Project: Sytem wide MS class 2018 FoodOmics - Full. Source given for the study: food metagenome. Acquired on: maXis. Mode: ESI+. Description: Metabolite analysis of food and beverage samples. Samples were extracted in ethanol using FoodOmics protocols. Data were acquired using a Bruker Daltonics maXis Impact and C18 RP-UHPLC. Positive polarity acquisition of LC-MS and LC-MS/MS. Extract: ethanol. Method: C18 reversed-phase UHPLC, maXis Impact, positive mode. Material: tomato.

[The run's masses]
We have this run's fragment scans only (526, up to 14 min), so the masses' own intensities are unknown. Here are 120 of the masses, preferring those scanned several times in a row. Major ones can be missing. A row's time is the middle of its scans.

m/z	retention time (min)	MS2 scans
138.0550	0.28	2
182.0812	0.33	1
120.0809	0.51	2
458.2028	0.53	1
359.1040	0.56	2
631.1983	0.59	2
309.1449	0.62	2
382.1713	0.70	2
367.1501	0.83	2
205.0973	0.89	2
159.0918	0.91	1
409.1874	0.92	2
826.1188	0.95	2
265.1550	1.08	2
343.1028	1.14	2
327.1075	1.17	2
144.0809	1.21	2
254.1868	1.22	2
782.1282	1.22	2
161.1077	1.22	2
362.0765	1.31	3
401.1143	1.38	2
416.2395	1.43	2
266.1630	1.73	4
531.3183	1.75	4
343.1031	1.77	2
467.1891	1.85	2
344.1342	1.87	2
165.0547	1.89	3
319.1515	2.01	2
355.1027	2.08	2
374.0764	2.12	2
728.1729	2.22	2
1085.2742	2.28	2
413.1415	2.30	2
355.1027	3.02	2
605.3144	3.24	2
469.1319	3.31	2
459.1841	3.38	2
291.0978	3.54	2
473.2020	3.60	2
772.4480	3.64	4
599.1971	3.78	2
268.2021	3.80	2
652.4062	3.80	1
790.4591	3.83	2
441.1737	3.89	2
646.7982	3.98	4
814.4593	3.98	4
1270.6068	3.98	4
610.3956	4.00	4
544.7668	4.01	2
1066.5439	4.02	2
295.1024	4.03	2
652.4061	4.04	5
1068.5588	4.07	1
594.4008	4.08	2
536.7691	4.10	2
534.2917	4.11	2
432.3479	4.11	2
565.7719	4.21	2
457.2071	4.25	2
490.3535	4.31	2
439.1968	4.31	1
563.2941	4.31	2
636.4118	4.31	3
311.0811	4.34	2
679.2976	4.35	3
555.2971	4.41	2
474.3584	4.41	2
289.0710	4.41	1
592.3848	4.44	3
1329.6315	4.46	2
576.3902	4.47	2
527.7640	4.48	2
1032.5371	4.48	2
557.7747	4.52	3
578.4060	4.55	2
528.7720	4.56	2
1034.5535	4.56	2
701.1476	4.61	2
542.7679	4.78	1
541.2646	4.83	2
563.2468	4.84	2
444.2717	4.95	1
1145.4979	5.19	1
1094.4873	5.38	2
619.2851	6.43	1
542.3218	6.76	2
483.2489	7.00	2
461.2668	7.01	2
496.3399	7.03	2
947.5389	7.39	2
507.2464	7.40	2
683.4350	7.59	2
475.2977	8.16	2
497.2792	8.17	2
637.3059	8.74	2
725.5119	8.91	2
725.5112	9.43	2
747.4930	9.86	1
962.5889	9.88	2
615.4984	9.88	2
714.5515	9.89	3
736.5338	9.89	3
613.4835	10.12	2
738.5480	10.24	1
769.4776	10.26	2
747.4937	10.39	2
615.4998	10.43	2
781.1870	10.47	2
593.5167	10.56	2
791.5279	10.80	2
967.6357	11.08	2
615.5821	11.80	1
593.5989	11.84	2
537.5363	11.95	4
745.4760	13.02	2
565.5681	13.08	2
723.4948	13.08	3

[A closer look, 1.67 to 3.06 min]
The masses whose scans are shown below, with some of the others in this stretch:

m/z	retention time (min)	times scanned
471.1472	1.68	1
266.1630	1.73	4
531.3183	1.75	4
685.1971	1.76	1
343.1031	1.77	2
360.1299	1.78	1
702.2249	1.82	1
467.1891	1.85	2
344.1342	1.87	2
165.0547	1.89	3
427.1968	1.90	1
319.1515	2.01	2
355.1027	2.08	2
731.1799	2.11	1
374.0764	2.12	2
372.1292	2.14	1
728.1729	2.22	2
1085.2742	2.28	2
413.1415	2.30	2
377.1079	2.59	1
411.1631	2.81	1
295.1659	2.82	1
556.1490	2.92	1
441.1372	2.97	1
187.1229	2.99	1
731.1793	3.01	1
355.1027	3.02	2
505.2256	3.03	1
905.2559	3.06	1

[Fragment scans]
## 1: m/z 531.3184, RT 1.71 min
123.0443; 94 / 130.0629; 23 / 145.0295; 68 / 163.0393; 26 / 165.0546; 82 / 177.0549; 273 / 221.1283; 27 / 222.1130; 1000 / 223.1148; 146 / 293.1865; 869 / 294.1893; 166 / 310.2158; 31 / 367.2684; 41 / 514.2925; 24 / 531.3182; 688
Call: [M+H]+ of C28H42N4O6, probably Kukoamine A, O=C(CCc1ccc(O)c(O)c1)NCCCNCCCCNCCCNC(=O)CCc1ccc(O)c(O)c1. Likely class: Phenols.
Peaks: 123.0443 = C7H7O2+ from *Cc1ccc(O)c(O)c1; 165.0546 = C9H9O3+ from *C(=O)CCc1ccc(O)c(O)c1; 177.0549 = C10H9O3+; 222.1130 = C12H16NO3+ from *CCCNC(=O)CCc1ccc(O)c(O)c1; 293.1865 = C16H25N2O3+ from *CCCCNCCCNC(=O)CCc1ccc(O)c(O)c1; 531.3182 = precursor
Chance of each structure for C28H42N4O6 [M+H]+: 82% Kukoamine A, O=C(CCc1ccc(O)c(O)c1)NCCCNCCCCNCCCNC(=O)CCc1ccc(O)c(O)c1; 14% Kukoamine B, NCCCN(CCCCNCCCNC(=O)CCc1ccc(O)c(O)c1)C(=O)CCc1ccc(O)c(O)c1; 4% something else

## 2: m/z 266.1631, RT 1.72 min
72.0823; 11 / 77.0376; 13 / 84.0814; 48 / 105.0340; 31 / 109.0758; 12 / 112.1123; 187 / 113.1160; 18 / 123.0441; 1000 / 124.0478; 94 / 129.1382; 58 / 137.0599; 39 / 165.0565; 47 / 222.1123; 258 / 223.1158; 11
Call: Fragments with one fitting formula: 112.1123 C7H14N+. Formula: undetermined. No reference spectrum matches.

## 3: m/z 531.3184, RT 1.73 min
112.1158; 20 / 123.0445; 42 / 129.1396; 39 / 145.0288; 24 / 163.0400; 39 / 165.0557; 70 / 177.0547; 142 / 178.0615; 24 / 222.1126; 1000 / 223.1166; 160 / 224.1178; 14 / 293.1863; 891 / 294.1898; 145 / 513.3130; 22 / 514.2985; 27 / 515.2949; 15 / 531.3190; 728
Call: [M+H]+ of C28H42N4O6, probably Kukoamine A, O=C(CCc1ccc(O)c(O)c1)NCCCNCCCCNCCCNC(=O)CCc1ccc(O)c(O)c1.
Peaks: 123.0445 = C7H7O2+ from *Cc1ccc(O)c(O)c1; 177.0547 = C10H9O3+; 222.1126 = C12H16NO3+ from *CCCNC(=O)CCc1ccc(O)c(O)c1; 293.1863 = C16H25N2O3+ from *CCCCNCCCNC(=O)CCc1ccc(O)c(O)c1; 531.3190 = precursor
Chance of each structure for C28H42N4O6 [M+H]+: 82% Kukoamine A, O=C(CCc1ccc(O)c(O)c1)NCCCNCCCCNCCCNC(=O)CCc1ccc(O)c(O)c1; 14% Kukoamine B, NCCCN(CCCCNCCCNC(=O)CCc1ccc(O)c(O)c1)C(=O)CCc1ccc(O)c(O)c1; 4% something else

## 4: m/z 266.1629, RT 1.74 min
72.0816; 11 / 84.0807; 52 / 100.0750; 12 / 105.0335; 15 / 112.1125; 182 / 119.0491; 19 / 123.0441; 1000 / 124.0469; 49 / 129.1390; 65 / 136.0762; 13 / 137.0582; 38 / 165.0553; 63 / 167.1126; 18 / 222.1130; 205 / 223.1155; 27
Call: Fragments with one fitting formula: 129.1390 C7H17N2+, 112.1125 C7H14N+, 84.0807 C5H10N+. Formula: undetermined. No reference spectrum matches.

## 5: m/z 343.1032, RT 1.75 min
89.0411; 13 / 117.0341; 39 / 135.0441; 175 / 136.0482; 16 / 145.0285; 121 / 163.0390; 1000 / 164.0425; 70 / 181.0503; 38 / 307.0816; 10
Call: [M+H]+ of C15H18O9; a weak lead is Caffeic acid hexoside, O=C(C=Cc1ccc(O)c(O)c1)OC1OC(CO)C(O)C(O)C1O or something close to it. Likely class: Cinnamic acids and derivatives.
Peaks: 135.0441 = C8H7O2+; 145.0285 = C9H5O2+; 163.0390 = C9H7O3+

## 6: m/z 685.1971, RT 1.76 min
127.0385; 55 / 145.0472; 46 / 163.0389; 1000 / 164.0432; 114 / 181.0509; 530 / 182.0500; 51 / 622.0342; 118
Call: Appears at about the same time as scan 5, and together they fit one molecule, C15H18O9, as [M+H]+ there and [2M+H]+ here. [2M+H]+ of C15H18O9; a weak lead is Caffeic acid hexoside, O=C(C=Cc1ccc(O)c(O)c1)OC1OC(CO)C(O)C(O)C1O or something close to it. This ion alone may not settle the call.
Peaks: 127.0385 = C6H7O3+; 163.0389 = C9H7O3+

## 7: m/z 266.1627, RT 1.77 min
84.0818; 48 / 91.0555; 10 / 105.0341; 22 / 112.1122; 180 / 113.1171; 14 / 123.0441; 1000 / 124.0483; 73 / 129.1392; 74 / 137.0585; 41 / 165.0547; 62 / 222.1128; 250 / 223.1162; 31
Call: Fragments with one fitting formula: 112.1122 C7H14N+. Formula: undetermined. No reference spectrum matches.

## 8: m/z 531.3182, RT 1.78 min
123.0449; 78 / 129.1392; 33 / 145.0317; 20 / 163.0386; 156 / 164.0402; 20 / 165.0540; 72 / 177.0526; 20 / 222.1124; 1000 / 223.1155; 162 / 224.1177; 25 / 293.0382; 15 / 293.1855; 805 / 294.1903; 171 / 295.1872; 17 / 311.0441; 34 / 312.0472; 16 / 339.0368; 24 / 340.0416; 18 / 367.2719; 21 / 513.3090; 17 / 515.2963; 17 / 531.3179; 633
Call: [M+H]+ of C28H42N4O6, probably Kukoamine A, O=C(CCc1ccc(O)c(O)c1)NCCCNCCCCNCCCNC(=O)CCc1ccc(O)c(O)c1. Likely class: Phenols.
Peaks: 123.0449 = C7H7O2+ from *Cc1ccc(O)c(O)c1; 163.0386 = C9H7O3+; 165.0540 = C9H9O3+ from *C(=O)CCc1ccc(O)c(O)c1; 222.1124 = C12H16NO3+ from *CCCNC(=O)CCc1ccc(O)c(O)c1; 293.1855 = C16H25N2O3+ from *CCCCNCCCNC(=O)CCc1ccc(O)c(O)c1; 531.3179 = precursor
Chance of each structure for C28H42N4O6 [M+H]+: 81% Kukoamine A, O=C(CCc1ccc(O)c(O)c1)NCCCNCCCCNCCCNC(=O)CCc1ccc(O)c(O)c1; 14% Kukoamine B, NCCCN(CCCCNCCCNC(=O)CCc1ccc(O)c(O)c1)C(=O)CCc1ccc(O)c(O)c1; 5% something else

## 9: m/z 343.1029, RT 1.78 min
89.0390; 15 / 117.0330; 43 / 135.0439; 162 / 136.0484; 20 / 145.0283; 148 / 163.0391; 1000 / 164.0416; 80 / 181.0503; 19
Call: [M+H]+ of C15H18O9; a weak lead is Caffeic acid hexoside, O=C(C=Cc1ccc(O)c(O)c1)OC1OC(CO)C(O)C(O)C1O or something close to it. Likely class: Cinnamic acids and derivatives.
Peaks: 117.0330 = C8H5O+; 135.0439 = C8H7O2+; 145.0283 = C9H5O2+; 163.0391 = C9H7O3+

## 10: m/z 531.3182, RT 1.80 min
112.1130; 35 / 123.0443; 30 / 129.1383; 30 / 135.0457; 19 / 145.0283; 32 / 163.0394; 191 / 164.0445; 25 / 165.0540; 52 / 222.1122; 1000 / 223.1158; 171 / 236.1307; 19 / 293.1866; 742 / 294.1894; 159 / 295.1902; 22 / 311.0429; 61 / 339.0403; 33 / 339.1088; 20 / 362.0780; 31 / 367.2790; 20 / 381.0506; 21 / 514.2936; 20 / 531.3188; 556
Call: [M+H]+ of C28H42N4O6, probably Kukoamine A, O=C(CCc1ccc(O)c(O)c1)NCCCNCCCCNCCCNC(=O)CCc1ccc(O)c(O)c1.
Peaks: 163.0394 = C9H7O3+; 165.0540 = C9H9O3+ from *C(=O)CCc1ccc(O)c(O)c1; 222.1122 = C12H16NO3+ from *CCCNC(=O)CCc1ccc(O)c(O)c1; 293.1866 = C16H25N2O3+ from *CCCCNCCCNC(=O)CCc1ccc(O)c(O)c1; 531.3188 = precursor
Chance of each structure for C28H42N4O6 [M+H]+: 81% Kukoamine A, O=C(CCc1ccc(O)c(O)c1)NCCCNCCCCNCCCNC(=O)CCc1ccc(O)c(O)c1; 14% Kukoamine B, NCCCN(CCCCNCCCNC(=O)CCc1ccc(O)c(O)c1)C(=O)CCc1ccc(O)c(O)c1; 5% something else

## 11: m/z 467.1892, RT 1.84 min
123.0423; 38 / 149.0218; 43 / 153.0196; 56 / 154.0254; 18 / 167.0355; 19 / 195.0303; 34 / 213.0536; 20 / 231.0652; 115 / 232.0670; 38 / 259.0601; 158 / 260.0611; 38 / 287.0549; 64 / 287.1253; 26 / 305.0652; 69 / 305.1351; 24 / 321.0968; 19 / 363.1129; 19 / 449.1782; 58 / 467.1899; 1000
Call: Best ion formula, uncertain: C21H32NaO10+. A better scan would help confirm this.

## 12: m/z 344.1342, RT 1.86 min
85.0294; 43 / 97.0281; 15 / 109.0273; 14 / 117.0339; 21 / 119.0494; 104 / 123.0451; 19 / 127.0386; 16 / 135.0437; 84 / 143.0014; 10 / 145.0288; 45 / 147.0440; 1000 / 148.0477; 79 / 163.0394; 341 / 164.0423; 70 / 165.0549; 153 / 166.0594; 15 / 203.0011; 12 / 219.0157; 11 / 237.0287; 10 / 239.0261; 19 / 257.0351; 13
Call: [M+NH4]+ of C15H18O8; a weak lead is Coumaroyl Hexoside, O=C(C=Cc1ccc(O)cc1)OC1OC(CO)C(O)C(O)C1O or something close to it.
Peaks: 85.0294 = C4H5O2+; 119.0494 = C8H7O+; 135.0437 = C8H7O2+; 145.0288 = C9H5O2+; 147.0440 = C9H7O2+; 163.0394 = C9H7O3+; 165.0549 = C9H9O3+

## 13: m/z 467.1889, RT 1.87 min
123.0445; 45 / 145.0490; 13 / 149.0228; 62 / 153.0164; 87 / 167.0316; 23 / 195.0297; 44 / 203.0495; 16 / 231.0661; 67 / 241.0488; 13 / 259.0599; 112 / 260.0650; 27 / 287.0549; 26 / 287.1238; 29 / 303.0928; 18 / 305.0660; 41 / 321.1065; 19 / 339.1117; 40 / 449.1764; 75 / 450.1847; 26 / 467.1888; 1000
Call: Ion C21H32NaO10+, likely [M+Na]+ of C21H32O10; structure open.

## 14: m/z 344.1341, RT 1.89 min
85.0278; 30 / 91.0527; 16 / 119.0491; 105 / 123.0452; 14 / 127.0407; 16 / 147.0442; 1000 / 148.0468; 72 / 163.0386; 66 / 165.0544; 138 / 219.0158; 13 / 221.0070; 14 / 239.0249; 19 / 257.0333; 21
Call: [M+NH4]+ of C15H18O8; a weak lead is Coumaroyl Hexoside, O=C(C=Cc1ccc(O)cc1)OC1OC(CO)C(O)C(O)C1O or something close to it. Likely class: Cinnamic acids and derivatives.
Peaks: 119.0491 = C8H7O+; 147.0442 = C9H7O2+; 163.0386 = C9H7O3+; 165.0544 = C9H9O3+

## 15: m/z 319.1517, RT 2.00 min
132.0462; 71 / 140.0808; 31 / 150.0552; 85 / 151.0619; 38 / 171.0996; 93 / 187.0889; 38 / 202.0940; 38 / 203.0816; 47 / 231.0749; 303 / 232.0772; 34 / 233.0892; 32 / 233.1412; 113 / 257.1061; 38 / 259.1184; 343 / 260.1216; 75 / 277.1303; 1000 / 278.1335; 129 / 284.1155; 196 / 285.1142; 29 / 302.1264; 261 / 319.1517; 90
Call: Best ion formula, uncertain: C14H19N6O3+.
Peaks: 150.0552 = C8H8NO2+; 203.0816 = C11H11N2O2+; 231.0749 = C10H9N5O2+•; 259.1184 = C13H15N4O2+ (CH4N2O lost); 277.1303 = C13H17N4O3+ (CH2N2 lost); 319.1517 = precursor

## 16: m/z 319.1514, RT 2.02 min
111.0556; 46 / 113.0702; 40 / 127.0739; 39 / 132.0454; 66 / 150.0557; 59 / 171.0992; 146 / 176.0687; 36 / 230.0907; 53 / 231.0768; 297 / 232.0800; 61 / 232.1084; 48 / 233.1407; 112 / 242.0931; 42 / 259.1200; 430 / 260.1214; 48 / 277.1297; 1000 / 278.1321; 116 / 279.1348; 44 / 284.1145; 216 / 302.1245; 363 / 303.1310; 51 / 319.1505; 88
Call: Best ion formula, uncertain: C14H19N6O3+.
Peaks: 111.0556 = C5H7N2O+; 132.0454 = C8H6NO+; 150.0557 = C8H8NO2+; 231.0768 = C12H11N2O3+ (C2H8N4 lost); 232.1084 = C12H14N3O2+ (C2H5N3O lost); 233.1407 = C12H17N4O+ (C2H2N2O2 lost); 242.0931 = C13H12N3O2+ (CH7N3O lost); 259.1200 = C13H15N4O2+ (CH4N2O lost); 277.1297 = C13H17N4O3+ (CH2N2 lost); 284.1145 = C14H14N5O2+ (H2O + NH3 lost); 302.1245 = C14H16N5O3+ (NH3 lost); 319.1505 = precursor

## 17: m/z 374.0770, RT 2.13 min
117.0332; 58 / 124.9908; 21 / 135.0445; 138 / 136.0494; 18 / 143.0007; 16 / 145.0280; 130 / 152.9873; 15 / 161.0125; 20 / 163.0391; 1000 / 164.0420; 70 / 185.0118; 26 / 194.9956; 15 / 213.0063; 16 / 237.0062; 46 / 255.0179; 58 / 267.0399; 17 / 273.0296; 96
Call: Fragments with one fitting formula: 117.0332 C8H5O+. Formula: undetermined. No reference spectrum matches.

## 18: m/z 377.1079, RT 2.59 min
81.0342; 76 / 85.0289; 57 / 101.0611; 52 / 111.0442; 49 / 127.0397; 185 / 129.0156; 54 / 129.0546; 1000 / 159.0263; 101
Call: [M+H]+ of C15H20O11; a weak lead is Furaneol 4-(6-malonylglucoside), CC1=C(OC2OC(COC(=O)CC(=O)O)C(O)C(O)C2O)C(=O)C(C)O1 or something close to it.
Peaks: 81.0342 = C5H5O+; 85.0289 = C4H5O2+; 111.0442 = C6H7O2+; 127.0397 = C6H7O3+; 129.0546 = C6H9O3+

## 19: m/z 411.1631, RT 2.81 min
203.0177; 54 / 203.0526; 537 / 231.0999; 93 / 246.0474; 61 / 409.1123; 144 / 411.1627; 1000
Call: Ion C18H28NaO9+, likely [M+Na]+ of C18H28O9; structure open. A better scan would help confirm this.
Peaks: 203.0526 = C6H12NaO6+; 231.0999 = C12H16NaO3+; 411.1627 = precursor

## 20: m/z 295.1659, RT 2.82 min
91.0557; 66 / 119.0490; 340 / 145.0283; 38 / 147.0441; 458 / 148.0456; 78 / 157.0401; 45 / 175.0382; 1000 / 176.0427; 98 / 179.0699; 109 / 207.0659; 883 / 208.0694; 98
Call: The ion is C15H23N2O4+.
Peaks: 119.0490 = C8H7O+; 147.0441 = C9H7O2+; 157.0401 = C9H5N2O+; 179.0699 = C10H11O3+; 207.0659 = C11H11O4+ (C4H12N2 lost)

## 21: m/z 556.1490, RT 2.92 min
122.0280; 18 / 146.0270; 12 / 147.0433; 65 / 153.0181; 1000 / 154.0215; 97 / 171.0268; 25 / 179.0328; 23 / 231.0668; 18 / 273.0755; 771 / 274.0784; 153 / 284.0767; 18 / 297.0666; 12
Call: Best ion formula, uncertain: C24H30NO12S+.
Peaks: 147.0433 = C9H7O2+; 153.0181 = C7H5O4+; 273.0755 = C15H13O5+

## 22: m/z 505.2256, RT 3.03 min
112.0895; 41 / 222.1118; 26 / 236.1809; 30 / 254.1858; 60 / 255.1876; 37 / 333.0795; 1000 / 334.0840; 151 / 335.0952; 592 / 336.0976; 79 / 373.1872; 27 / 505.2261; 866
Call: Ion C21H38NaO12+, likely [M+Na]+ of C21H38O12; structure open.
Peaks: 333.0795 = C11H18NaO10+; 335.0952 = C11H20NaO10+; 505.2261 = precursor

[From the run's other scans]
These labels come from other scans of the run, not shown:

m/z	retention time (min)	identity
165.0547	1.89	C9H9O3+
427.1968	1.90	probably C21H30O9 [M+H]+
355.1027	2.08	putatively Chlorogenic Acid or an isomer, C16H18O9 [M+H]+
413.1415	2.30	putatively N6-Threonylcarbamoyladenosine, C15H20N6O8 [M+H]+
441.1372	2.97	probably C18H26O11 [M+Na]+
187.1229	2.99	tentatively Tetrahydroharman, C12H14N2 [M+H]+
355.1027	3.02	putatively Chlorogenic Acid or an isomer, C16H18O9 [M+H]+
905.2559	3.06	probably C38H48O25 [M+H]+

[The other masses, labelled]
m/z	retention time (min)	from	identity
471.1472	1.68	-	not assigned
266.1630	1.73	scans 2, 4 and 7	not assigned
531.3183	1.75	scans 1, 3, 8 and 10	likely Kukoamine A, C28H42N4O6 [M+H]+
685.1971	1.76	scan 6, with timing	probably [2M+H]+ of the molecule that gives 343.1031 (tentatively Caffeic acid hexoside or an isomer)
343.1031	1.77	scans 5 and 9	tentatively Caffeic acid hexoside or an isomer, C15H18O9 [M+H]+
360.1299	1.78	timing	probably [M+NH4]+ of the molecule that gives 343.1031 (tentatively Caffeic acid hexoside or an isomer)
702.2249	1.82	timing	probably [2M+NH4]+ of the molecule that gives 343.1031 (tentatively Caffeic acid hexoside or an isomer)
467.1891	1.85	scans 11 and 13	probably C21H32O10 [M+Na]+
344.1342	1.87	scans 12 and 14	tentatively Coumaroyl Hexoside or an isomer, C15H18O8 [M+NH4]+
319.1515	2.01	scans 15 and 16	tentatively C14H19N6O3+
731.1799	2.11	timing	probably [2M+Na]+ of the molecule that gives 355.1027 (putatively Chlorogenic Acid or an isomer)
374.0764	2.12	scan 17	not assigned
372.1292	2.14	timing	probably [M+NH4]+ of the molecule that gives 355.1027 (putatively Chlorogenic Acid or an isomer)
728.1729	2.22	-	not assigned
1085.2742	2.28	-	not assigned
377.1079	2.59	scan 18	tentatively Furaneol 4-(6-malonylglucoside) or an isomer, C15H20O11 [M+H]+
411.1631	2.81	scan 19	probably C18H28O9 [M+Na]+
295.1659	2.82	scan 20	C15H23N2O4+
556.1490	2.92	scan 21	tentatively C24H30NO12S+
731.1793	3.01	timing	probably [2M+Na]+ of the molecule that gives 355.1027 (putatively Chlorogenic Acid or an isomer)
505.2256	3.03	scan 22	probably C21H38O12 [M+Na]+

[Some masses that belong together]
- At 1.77 min, 4 masses probably come from one molecule, tentatively Caffeic acid hexoside or an isomer (C15H18O9): 343.1031 [M+H]+, 360.1299 [M+NH4]+, 685.1971 [2M+H]+ and 702.2249 [2M+NH4]+.
- At 2.08 min, 3 masses probably come from one molecule, putatively Chlorogenic Acid or an isomer (C16H18O9): 355.1027 [M+H]+, 372.1292 [M+NH4]+ and 731.1799 [2M+Na]+.
- At 3.02 min, 2 masses probably come from one molecule, putatively Chlorogenic Acid or an isomer (C16H18O9): 355.1027 [M+H]+ and 731.1793 [2M+Na]+.